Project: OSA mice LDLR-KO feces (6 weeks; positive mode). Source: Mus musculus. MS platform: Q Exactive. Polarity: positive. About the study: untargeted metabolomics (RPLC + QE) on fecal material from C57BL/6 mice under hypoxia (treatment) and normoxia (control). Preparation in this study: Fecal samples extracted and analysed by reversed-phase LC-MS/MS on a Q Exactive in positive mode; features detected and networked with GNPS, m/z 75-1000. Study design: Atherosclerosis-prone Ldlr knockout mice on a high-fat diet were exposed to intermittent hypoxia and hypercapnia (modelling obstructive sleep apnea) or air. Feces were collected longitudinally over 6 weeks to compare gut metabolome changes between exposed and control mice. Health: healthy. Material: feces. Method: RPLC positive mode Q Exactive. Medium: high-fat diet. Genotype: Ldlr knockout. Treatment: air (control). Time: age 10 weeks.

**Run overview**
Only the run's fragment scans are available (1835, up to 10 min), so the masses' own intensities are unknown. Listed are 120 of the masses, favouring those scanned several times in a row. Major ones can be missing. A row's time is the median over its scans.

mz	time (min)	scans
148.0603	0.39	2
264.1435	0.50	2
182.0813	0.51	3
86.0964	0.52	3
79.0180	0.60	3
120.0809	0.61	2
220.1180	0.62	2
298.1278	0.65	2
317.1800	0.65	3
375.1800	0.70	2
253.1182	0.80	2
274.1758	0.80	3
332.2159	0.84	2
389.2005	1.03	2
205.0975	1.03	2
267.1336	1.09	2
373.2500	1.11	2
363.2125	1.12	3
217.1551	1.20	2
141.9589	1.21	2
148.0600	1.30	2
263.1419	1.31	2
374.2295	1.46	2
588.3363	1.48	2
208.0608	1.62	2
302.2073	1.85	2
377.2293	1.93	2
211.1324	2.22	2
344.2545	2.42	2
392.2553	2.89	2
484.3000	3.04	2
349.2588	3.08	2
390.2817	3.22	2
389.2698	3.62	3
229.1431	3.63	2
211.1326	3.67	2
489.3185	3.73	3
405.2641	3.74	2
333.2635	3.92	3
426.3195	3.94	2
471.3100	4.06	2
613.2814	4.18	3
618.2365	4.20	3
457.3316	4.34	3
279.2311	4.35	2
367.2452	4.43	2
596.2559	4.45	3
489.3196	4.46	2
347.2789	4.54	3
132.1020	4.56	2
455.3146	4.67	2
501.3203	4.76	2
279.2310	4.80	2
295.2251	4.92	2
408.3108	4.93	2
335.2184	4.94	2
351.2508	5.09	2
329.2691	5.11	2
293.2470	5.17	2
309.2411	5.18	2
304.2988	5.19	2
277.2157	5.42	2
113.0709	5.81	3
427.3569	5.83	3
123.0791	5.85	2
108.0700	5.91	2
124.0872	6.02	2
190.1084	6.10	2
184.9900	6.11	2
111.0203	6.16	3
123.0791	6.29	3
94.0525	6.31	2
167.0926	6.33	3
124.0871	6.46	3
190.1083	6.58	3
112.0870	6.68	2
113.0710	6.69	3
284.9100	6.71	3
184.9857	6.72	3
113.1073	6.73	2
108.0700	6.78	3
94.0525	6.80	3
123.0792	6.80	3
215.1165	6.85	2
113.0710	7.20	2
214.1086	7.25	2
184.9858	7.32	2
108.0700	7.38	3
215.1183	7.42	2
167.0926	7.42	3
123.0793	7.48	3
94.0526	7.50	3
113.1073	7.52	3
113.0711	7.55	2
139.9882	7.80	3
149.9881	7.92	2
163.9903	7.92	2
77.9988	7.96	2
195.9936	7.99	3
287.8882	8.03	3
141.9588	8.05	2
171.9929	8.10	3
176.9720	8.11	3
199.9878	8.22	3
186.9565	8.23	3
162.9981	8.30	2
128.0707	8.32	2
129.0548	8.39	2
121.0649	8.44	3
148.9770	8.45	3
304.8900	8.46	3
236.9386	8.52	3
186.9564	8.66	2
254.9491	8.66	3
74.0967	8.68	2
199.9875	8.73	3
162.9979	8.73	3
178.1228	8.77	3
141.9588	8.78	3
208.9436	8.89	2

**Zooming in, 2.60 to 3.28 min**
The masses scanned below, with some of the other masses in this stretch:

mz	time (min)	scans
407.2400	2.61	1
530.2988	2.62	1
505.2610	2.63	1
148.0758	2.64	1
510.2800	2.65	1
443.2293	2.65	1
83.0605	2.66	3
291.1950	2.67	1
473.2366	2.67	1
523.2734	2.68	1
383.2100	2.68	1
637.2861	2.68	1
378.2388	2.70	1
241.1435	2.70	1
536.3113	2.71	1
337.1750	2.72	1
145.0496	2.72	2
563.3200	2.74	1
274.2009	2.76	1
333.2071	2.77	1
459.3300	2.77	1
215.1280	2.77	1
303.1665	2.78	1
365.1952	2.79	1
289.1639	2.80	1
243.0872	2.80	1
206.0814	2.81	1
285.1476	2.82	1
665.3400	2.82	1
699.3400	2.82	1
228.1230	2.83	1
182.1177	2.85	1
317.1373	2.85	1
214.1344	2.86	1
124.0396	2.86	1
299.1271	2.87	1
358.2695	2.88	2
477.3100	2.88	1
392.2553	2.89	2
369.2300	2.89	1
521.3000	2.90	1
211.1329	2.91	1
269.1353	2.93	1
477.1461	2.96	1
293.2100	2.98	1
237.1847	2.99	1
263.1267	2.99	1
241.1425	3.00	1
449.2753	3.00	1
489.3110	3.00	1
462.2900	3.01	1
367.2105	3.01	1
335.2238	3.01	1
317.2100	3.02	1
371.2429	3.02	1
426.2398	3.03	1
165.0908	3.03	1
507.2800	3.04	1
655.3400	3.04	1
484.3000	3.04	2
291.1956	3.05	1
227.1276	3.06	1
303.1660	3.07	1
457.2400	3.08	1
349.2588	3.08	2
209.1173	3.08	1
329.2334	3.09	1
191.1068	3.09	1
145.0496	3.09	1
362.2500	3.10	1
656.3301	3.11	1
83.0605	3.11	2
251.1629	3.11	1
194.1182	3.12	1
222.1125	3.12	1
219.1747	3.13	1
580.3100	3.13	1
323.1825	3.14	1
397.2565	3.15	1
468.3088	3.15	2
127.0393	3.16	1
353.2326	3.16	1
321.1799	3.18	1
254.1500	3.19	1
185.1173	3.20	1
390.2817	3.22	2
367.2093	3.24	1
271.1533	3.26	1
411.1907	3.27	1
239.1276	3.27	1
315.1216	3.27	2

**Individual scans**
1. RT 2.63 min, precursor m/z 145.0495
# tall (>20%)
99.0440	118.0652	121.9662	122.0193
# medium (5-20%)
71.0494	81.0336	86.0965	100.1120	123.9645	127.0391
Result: Precursor loses H2O to 127.0391, CH2O2 to 99.0440, CH2O2 + H2O to 81.0336, C2H2O3 to 71.0494.

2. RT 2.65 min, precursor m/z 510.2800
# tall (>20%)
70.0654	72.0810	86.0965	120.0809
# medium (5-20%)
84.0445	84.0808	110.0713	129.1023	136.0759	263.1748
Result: By mass alone: 120.0809 C8H10N+, 86.0965 C5H12N+, 84.0808 C5H10N+, 84.0445 C4H6NO+, 72.0810 C4H10N+, 70.0654 C4H8N+. Possible markers: 120.0809 (phenylalanine immonium), 86.0965 (leucine or isoleucine immonium), 84.0808 (lysine or pipecolate immonium).

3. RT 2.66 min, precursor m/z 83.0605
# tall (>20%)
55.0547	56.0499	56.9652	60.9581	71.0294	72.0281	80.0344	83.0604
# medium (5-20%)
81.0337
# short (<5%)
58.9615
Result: Ion formula C4H7N2+; adduct and structure open. A better scan would help confirm this. Much of the strong signal is not assigned to this ion.

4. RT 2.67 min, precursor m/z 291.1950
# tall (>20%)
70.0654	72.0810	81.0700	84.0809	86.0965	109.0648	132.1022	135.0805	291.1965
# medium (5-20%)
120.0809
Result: By mass alone: 86.0965 C5H12N+, 84.0809 C5H10N+, 81.0700 C6H9+, 72.0810 C4H10N+, 70.0654 C4H8N+. Possible markers: 86.0965 (leucine or isoleucine immonium), 84.0809 (lysine or pipecolate immonium), 70.0654 (proline immonium).

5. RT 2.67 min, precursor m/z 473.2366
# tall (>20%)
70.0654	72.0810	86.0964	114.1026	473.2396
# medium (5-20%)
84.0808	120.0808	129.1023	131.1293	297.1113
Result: Ion C24H33N4O6+, likely [M+H]+ of C24H32N4O6; structure open. A better scan would help confirm this.
Fragment ions:
70.0654 = C4H8N+
72.0810 = C4H10N+
84.0808 = C5H10N+
86.0964 = C5H12N+
114.1026 = C5H12N3+
120.0808 = C8H10N+
129.1023 = C6H13N2O+
131.1293 = C5H15N4+
297.1113 = C18H17O4+
473.2396 = precursor

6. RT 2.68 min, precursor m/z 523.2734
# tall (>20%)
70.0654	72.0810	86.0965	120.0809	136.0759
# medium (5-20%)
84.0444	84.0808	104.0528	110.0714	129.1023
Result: Tentative composition C25H39N4O8+. This ion alone may not settle the call.
Fragment ions:
70.0654 = C4H8N+
72.0810 = C4H10N+
84.0444 = C4H6NO+
84.0808 = C5H10N+
86.0965 = C5H12N+
110.0714 = C5H8N3+
120.0809 = C8H10N+
129.1023 = C6H13N2O+
136.0759 = C8H10NO+

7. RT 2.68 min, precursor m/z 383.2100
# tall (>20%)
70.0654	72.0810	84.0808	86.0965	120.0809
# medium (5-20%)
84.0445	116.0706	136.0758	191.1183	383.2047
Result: By mass alone: 120.0809 C8H10N+, 116.0706 C5H10NO2+, 86.0965 C5H12N+, 84.0808 C5H10N+, 84.0445 C4H6NO+, 72.0810 C4H10N+, 70.0654 C4H8N+. Possible markers: 120.0809 (phenylalanine immonium), 86.0965 (leucine or isoleucine immonium), 84.0808 (lysine or pipecolate immonium).

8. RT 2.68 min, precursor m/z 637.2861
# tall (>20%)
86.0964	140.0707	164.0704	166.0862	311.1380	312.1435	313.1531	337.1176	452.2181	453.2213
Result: Tentative composition C33H41N4O9+.
Fragment ions:
86.0964 = C5H12N+
140.0707 = C7H10NO2+
164.0704 = C9H10NO2+
166.0862 = C9H12NO2+
337.1176 = C19H17N2O4+

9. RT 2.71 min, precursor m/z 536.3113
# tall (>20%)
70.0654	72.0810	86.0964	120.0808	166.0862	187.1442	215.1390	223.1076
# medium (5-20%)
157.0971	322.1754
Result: Ion C26H42N5O7+, likely [M+H]+ of C26H41N5O7; structure open.
Fragment ions:
70.0654 = C4H8N+
72.0810 = C4H10N+
86.0964 = C5H12N+
120.0808 = C8H10N+
157.0971 = C7H13N2O2+
166.0862 = C9H12NO2+
187.1442 = C9H19N2O2+
215.1390 = C10H19N2O3+
223.1076 = C11H15N2O3+
322.1754 = C16H24N3O4+

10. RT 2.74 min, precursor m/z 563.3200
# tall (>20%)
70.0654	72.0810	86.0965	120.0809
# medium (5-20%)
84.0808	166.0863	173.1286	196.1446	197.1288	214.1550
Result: By mass alone: 120.0809 C8H10N+, 86.0965 C5H12N+, 84.0808 C5H10N+, 72.0810 C4H10N+, 70.0654 C4H8N+. Possible markers: 120.0809 (phenylalanine immonium), 86.0965 (leucine or isoleucine immonium), 70.0654 (proline immonium).

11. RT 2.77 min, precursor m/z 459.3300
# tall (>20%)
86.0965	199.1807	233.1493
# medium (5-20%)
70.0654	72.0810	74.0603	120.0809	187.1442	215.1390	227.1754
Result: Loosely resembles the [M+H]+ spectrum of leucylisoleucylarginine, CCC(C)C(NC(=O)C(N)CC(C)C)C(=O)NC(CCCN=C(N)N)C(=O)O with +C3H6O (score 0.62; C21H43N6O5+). By mass alone: 120.0809 C8H10N+, 86.0965 C5H12N+, 74.0603 C3H8NO+, 72.0810 C4H10N+, 70.0654 C4H8N+. Possible markers: 86.0965 (leucine or isoleucine immonium), 70.0654 (proline immonium).

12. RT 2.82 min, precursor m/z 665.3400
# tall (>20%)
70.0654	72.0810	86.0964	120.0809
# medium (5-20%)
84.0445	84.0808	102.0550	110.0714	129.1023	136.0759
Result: By mass alone: 120.0809 C8H10N+, 102.0550 C4H8NO2+, 86.0964 C5H12N+, 84.0808 C5H10N+, 84.0445 C4H6NO+, 72.0810 C4H10N+, 70.0654 C4H8N+. Possible markers: 120.0809 (phenylalanine immonium), 86.0964 (leucine or isoleucine immonium), 70.0654 (proline immonium).

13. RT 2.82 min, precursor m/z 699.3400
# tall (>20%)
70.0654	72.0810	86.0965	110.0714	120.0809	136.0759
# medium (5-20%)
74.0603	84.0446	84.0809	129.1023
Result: By mass alone: 120.0809 C8H10N+, 86.0965 C5H12N+, 84.0809 C5H10N+, 84.0446 C4H6NO+, 74.0603 C3H8NO+, 72.0810 C4H10N+, 70.0654 C4H8N+. Possible markers: 120.0809 (phenylalanine immonium), 86.0965 (leucine or isoleucine immonium), 70.0654 (proline immonium).

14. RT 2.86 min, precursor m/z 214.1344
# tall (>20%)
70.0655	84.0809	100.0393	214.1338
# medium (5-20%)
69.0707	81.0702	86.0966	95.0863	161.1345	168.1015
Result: Tentative composition C13H16N3+.
Fragment ions:
69.0707 = C5H9+
70.0655 = C4H8N+
81.0702 = C6H9+
84.0809 = C5H10N+
86.0966 = C5H12N+
95.0863 = C7H11+
214.1338 = precursor

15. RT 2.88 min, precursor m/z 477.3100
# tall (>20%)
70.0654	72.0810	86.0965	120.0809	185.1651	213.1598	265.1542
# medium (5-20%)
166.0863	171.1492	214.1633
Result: By mass alone: 120.0809 C8H10N+, 86.0965 C5H12N+, 72.0810 C4H10N+, 70.0654 C4H8N+. Possible markers: 120.0809 (phenylalanine immonium), 86.0965 (leucine or isoleucine immonium), 70.0654 (proline immonium).

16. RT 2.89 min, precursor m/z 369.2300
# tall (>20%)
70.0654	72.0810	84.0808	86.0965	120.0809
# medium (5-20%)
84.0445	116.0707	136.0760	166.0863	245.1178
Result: By mass alone: 120.0809 C8H10N+, 116.0707 C5H10NO2+, 86.0965 C5H12N+, 84.0808 C5H10N+, 84.0445 C4H6NO+, 72.0810 C4H10N+, 70.0654 C4H8N+. Possible markers: 120.0809 (phenylalanine immonium), 86.0965 (leucine or isoleucine immonium), 84.0808 (lysine or pipecolate immonium).

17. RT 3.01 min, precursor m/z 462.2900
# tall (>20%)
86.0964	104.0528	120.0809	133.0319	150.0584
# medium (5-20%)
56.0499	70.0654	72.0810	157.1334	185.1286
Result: Tentative composition C23H44NO6S+. A better scan would help confirm this.
Fragment ions:
56.0499 = C3H6N+
70.0654 = C4H8N+
72.0810 = C4H10N+
86.0964 = C5H12N+
104.0528 = C4H10NS+
120.0809 = C8H10N+
133.0319 = C5H9O2S+
150.0584 = C5H12NO2S+

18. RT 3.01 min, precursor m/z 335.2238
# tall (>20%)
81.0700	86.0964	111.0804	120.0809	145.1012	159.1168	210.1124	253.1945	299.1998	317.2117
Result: Precursor loses H2O to 317.2117. By mass alone: 159.1168 C12H15+, 145.1012 C11H13+, 120.0809 C8H10N+, 86.0964 C5H12N+, 81.0700 C6H9+. Possible markers: 120.0809 (phenylalanine immonium), 86.0964 (leucine or isoleucine immonium).

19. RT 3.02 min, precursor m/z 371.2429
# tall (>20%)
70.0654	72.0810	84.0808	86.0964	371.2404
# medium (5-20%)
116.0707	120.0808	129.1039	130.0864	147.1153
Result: By mass alone: 120.0808 C8H10N+, 116.0707 C5H10NO2+, 86.0964 C5H12N+, 84.0808 C5H10N+, 72.0810 C4H10N+, 70.0654 C4H8N+. Possible markers: 120.0808 (phenylalanine immonium), 86.0964 (leucine or isoleucine immonium), 84.0808 (lysine or pipecolate immonium).

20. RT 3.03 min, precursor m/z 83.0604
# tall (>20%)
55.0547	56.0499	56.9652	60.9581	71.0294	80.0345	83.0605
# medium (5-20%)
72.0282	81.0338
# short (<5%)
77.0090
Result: Ion formula C4H7N2+; adduct and structure open. A better scan would help confirm this. Much of the strong signal is not assigned to this ion.

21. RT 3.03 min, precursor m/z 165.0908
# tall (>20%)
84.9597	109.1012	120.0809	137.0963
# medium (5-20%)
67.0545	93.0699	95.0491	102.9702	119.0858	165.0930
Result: Precursor loses CO to 137.0963, CH2O2 to 119.0858. By mass alone: 120.0809 C8H10N+, 119.0858 C9H11+, 109.1012 C8H13+, 93.0699 C7H9+, 67.0545 C5H7+. Possible markers: 120.0809 (phenylalanine immonium).

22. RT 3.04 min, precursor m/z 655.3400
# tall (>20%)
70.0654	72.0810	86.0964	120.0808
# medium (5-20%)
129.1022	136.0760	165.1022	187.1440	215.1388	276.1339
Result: Ion C33H47N6O8+, likely [M+H]+ of C33H46N6O8; structure open. Likely class: Carboxylic acids and derivatives. A better scan would help confirm this.
Fragment ions:
70.0654 = C4H8N+
72.0810 = C4H10N+
86.0964 = C5H12N+
120.0808 = C8H10N+
129.1022 = C6H13N2O+
136.0760 = C8H10NO+
165.1022 = C9H13N2O+
187.1440 = C9H19N2O2+
215.1388 = C10H19N2O3+
276.1339 = C14H18N3O3+

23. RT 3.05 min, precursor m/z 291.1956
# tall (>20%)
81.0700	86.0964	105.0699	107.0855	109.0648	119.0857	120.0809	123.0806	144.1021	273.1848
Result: Precursor loses H2O to 273.1848. By mass alone: 119.0857 C9H11+, 107.0855 C8H11+, 105.0699 C8H9+, 86.0964 C5H12N+, 81.0700 C6H9+. Possible markers: 86.0964 (leucine or isoleucine immonium).

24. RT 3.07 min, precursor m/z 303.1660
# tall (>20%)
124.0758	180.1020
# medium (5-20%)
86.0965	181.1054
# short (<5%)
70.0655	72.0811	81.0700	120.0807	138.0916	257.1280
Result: Tentative composition C12H23N4O5+. May be an in-source fragment.
Fragment ions:
86.0965 = C5H12N+
120.0807 = C8H10N+
124.0758 = C7H10NO+
138.0916 = C8H12NO+
180.1020 = C10H14NO2+

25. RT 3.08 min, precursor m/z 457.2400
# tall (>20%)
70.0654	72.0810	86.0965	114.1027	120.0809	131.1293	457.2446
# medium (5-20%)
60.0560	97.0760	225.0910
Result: Tentative composition C19H33N6O7+. The call may need more than this one scan.
Fragment ions:
70.0654 = C4H8N+
72.0810 = C4H10N+
86.0965 = C5H12N+
97.0760 = C5H9N2+
114.1027 = C5H12N3+
120.0809 = C8H10N+
131.1293 = C5H15N4+
225.0910 = C15H13O2+
457.2446 = precursor

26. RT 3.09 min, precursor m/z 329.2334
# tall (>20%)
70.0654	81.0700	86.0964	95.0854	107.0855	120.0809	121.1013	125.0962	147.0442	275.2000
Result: Formula candidates: C19H29N4O+ 0.12. Precursor loses 3 H2O to 275.2000. By mass alone: 121.1013 C9H13+, 120.0809 C8H10N+, 107.0855 C8H11+, 95.0854 C7H11+, 86.0964 C5H12N+, 81.0700 C6H9+, 70.0654 C4H8N+. Possible markers: 120.0809 (phenylalanine immonium), 86.0964 (leucine or isoleucine immonium), 70.0654 (proline immonium).

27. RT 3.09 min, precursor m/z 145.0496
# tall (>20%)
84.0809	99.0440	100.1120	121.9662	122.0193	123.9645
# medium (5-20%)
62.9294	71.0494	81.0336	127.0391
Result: Precursor loses H2O to 127.0391, CH2O2 to 99.0440, CH2O2 + H2O to 81.0336, C2H2O3 to 71.0494.

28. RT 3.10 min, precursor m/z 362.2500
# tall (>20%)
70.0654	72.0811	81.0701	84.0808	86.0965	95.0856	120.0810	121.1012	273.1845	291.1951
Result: Tentative composition C18H36NO6+. A better scan would help confirm this.
Fragment ions:
81.0701 = C6H9+
95.0856 = C7H11+
121.1012 = C9H13+
273.1845 = C18H25O2+
291.1951 = C18H27O3+

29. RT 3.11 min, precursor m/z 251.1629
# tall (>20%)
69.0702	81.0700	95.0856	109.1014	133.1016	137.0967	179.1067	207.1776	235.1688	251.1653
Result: By mass alone: 133.1016 C10H13+, 109.1014 C8H13+, 95.0856 C7H11+, 81.0700 C6H9+, 69.0702 C5H9+.

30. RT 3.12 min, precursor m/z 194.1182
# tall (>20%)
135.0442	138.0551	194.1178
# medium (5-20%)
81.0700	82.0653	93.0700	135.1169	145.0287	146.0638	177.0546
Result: Tentative composition C11H16NO2+.
Fragment ions:
81.0700 = C6H9+
82.0653 = C5H8N+
93.0700 = C7H9+
135.0442 = C8H7O2+ (loss of C3H9N)
135.1169 = C10H15+ (loss of CHNO2)
138.0551 = C7H8NO2+ (loss of C4H8)
194.1178 = precursor

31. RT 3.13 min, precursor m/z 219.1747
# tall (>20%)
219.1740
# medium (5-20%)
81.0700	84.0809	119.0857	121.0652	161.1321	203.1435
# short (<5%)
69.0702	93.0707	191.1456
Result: By mass alone: 119.0857 C9H11+, 93.0707 C7H9+, 81.0700 C6H9+, 69.0702 C5H9+.

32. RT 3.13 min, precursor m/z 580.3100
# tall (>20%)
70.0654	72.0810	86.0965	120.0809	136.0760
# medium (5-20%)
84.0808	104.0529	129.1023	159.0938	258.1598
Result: By mass alone: 120.0809 C8H10N+, 86.0965 C5H12N+, 84.0808 C5H10N+, 72.0810 C4H10N+, 70.0654 C4H8N+. Possible markers: 120.0809 (phenylalanine immonium), 86.0965 (leucine or isoleucine immonium), 70.0654 (proline immonium).

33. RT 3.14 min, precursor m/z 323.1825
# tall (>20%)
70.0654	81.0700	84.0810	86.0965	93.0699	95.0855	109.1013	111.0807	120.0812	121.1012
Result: Formula candidates: C13H27N2O7+ 0.09. By mass alone: 121.1012 C9H13+, 120.0812 C8H10N+, 109.1013 C8H13+, 95.0855 C7H11+, 93.0699 C7H9+, 86.0965 C5H12N+, 84.0810 C5H10N+, 81.0700 C6H9+, 70.0654 C4H8N+. Possible markers: 120.0812 (phenylalanine immonium), 86.0965 (leucine or isoleucine immonium), 84.0810 (lysine or pipecolate immonium).

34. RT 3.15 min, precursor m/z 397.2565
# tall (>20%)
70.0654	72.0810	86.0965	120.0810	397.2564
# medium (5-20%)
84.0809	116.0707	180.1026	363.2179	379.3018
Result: By mass alone: 120.0810 C8H10N+, 116.0707 C5H10NO2+, 86.0965 C5H12N+, 84.0809 C5H10N+, 72.0810 C4H10N+, 70.0654 C4H8N+. Possible markers: 120.0810 (phenylalanine immonium), 86.0965 (leucine or isoleucine immonium), 84.0809 (lysine or pipecolate immonium).

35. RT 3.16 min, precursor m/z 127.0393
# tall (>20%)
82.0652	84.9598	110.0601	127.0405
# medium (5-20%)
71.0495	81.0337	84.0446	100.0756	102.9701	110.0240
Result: Precursor loses CH2O2 to 81.0337.

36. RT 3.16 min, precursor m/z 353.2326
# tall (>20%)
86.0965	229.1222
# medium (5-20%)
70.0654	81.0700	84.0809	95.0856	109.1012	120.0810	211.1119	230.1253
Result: Formula candidates: C21H29N4O+ 0.08. By mass alone: 120.0810 C8H10N+, 109.1012 C8H13+, 95.0856 C7H11+, 86.0965 C5H12N+, 84.0809 C5H10N+, 81.0700 C6H9+, 70.0654 C4H8N+. Possible markers: 86.0965 (leucine or isoleucine immonium).

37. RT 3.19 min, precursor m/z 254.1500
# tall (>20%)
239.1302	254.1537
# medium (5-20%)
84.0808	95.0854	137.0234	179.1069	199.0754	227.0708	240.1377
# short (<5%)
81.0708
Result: By mass alone: 95.0854 C7H11+, 84.0808 C5H10N+, 81.0708 C6H9+. Possible markers: 84.0808 (lysine or pipecolate immonium).

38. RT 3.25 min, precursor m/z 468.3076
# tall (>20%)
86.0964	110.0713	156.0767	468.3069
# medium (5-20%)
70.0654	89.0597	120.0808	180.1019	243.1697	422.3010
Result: Ion C24H42N3O6+, likely [M+H]+ of C24H41N3O6; structure open. Likely class: Carboxylic acids and derivatives. A better scan would help confirm this.
Fragment ions:
70.0654 = C4H8N+
86.0964 = C5H12N+
110.0713 = C5H8N3+
120.0808 = C8H10N+
156.0767 = C6H10N3O2+
180.1019 = C10H14NO2+
243.1697 = C12H23N2O3+
422.3010 = C23H40N3O4+ (loss of CH2O2)
468.3069 = precursor

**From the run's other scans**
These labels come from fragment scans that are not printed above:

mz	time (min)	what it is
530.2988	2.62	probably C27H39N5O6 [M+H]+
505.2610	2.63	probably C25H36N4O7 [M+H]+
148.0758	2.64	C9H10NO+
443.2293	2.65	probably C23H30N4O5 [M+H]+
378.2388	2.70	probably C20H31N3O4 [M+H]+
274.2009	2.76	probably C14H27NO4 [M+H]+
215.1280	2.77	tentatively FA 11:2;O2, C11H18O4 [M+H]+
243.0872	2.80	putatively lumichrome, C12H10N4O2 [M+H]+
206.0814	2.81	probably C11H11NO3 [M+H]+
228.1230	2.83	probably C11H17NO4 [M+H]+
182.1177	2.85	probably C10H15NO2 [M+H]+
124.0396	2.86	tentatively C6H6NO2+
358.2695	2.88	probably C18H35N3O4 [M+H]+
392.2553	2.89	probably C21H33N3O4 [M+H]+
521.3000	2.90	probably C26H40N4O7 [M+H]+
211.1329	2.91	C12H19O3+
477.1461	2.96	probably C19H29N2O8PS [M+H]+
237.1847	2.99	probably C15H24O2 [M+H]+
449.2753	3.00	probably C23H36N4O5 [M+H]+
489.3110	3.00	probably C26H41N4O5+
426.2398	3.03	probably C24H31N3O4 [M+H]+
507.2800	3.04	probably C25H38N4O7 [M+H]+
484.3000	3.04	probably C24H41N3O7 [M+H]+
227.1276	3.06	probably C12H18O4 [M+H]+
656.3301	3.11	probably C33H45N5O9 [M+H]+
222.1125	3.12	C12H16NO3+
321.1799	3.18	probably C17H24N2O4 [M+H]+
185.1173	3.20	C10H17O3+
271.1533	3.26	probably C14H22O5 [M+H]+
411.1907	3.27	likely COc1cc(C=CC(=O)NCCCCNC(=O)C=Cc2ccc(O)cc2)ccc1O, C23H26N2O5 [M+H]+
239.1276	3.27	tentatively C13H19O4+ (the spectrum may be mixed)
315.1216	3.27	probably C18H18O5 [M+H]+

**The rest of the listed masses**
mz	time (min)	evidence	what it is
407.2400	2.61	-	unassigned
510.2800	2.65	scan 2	unassigned
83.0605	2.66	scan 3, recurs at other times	probably C4H7N2+ (the spectrum may be mixed) (perhaps background, or a peak's tail)
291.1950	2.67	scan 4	unassigned
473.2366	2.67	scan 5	probably C24H32N4O6 [M+H]+
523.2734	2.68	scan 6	tentatively C25H39N4O8+
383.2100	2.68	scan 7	unassigned
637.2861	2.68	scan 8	tentatively C33H41N4O9+
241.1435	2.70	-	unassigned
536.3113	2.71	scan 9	probably C26H41N5O7 [M+H]+
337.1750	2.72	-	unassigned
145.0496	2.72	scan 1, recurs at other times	unassigned (perhaps background, or a peak's tail)
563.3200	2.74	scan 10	unassigned
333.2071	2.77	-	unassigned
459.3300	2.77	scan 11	unassigned
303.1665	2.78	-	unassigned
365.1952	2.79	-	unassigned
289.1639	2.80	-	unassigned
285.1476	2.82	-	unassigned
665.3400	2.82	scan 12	unassigned
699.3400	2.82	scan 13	unassigned
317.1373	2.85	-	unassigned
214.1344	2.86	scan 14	tentatively C13H16N3+
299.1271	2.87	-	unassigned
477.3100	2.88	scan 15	unassigned
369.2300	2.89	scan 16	unassigned
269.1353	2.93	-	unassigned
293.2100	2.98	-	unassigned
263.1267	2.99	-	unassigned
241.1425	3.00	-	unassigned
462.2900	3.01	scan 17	tentatively C23H44NO6S+
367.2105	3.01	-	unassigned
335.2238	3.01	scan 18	unassigned
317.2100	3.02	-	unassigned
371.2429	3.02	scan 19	unassigned
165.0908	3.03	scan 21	unassigned
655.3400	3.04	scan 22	probably C33H46N6O8 [M+H]+
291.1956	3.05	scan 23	unassigned
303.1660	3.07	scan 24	tentatively C12H23N4O5+
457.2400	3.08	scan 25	tentatively C19H33N6O7+
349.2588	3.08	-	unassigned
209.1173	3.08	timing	probably [M+H-H2O]+ of the molecule that gives 227.1276 (C12H18O4)
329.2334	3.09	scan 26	unassigned
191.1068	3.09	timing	probably [M+H-2H2O]+ of the molecule that gives 227.1276 (C12H18O4)
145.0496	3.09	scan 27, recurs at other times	unassigned (perhaps background, or a peak's tail)
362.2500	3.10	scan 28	tentatively C18H36NO6+
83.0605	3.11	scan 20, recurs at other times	probably C4H7N2+ (the spectrum may be mixed) (perhaps background, or a peak's tail)
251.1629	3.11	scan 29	unassigned
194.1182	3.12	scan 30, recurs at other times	tentatively C11H16NO2+ (perhaps background, or a peak's tail)
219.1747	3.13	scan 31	unassigned
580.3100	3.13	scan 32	unassigned
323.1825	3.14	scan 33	unassigned
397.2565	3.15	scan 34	unassigned
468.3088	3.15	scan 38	probably C24H41N3O6 [M+H]+
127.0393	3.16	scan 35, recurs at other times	unassigned (perhaps background, or a peak's tail)
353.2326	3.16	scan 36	unassigned
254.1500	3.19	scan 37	unassigned
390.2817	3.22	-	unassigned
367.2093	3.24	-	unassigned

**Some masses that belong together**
- At 3.06 min, 3 masses probably come from one molecule, C12H18O4: 227.1276 [M+H]+, 209.1173 [M+H-H2O]+ and 191.1068 [M+H-2H2O]+.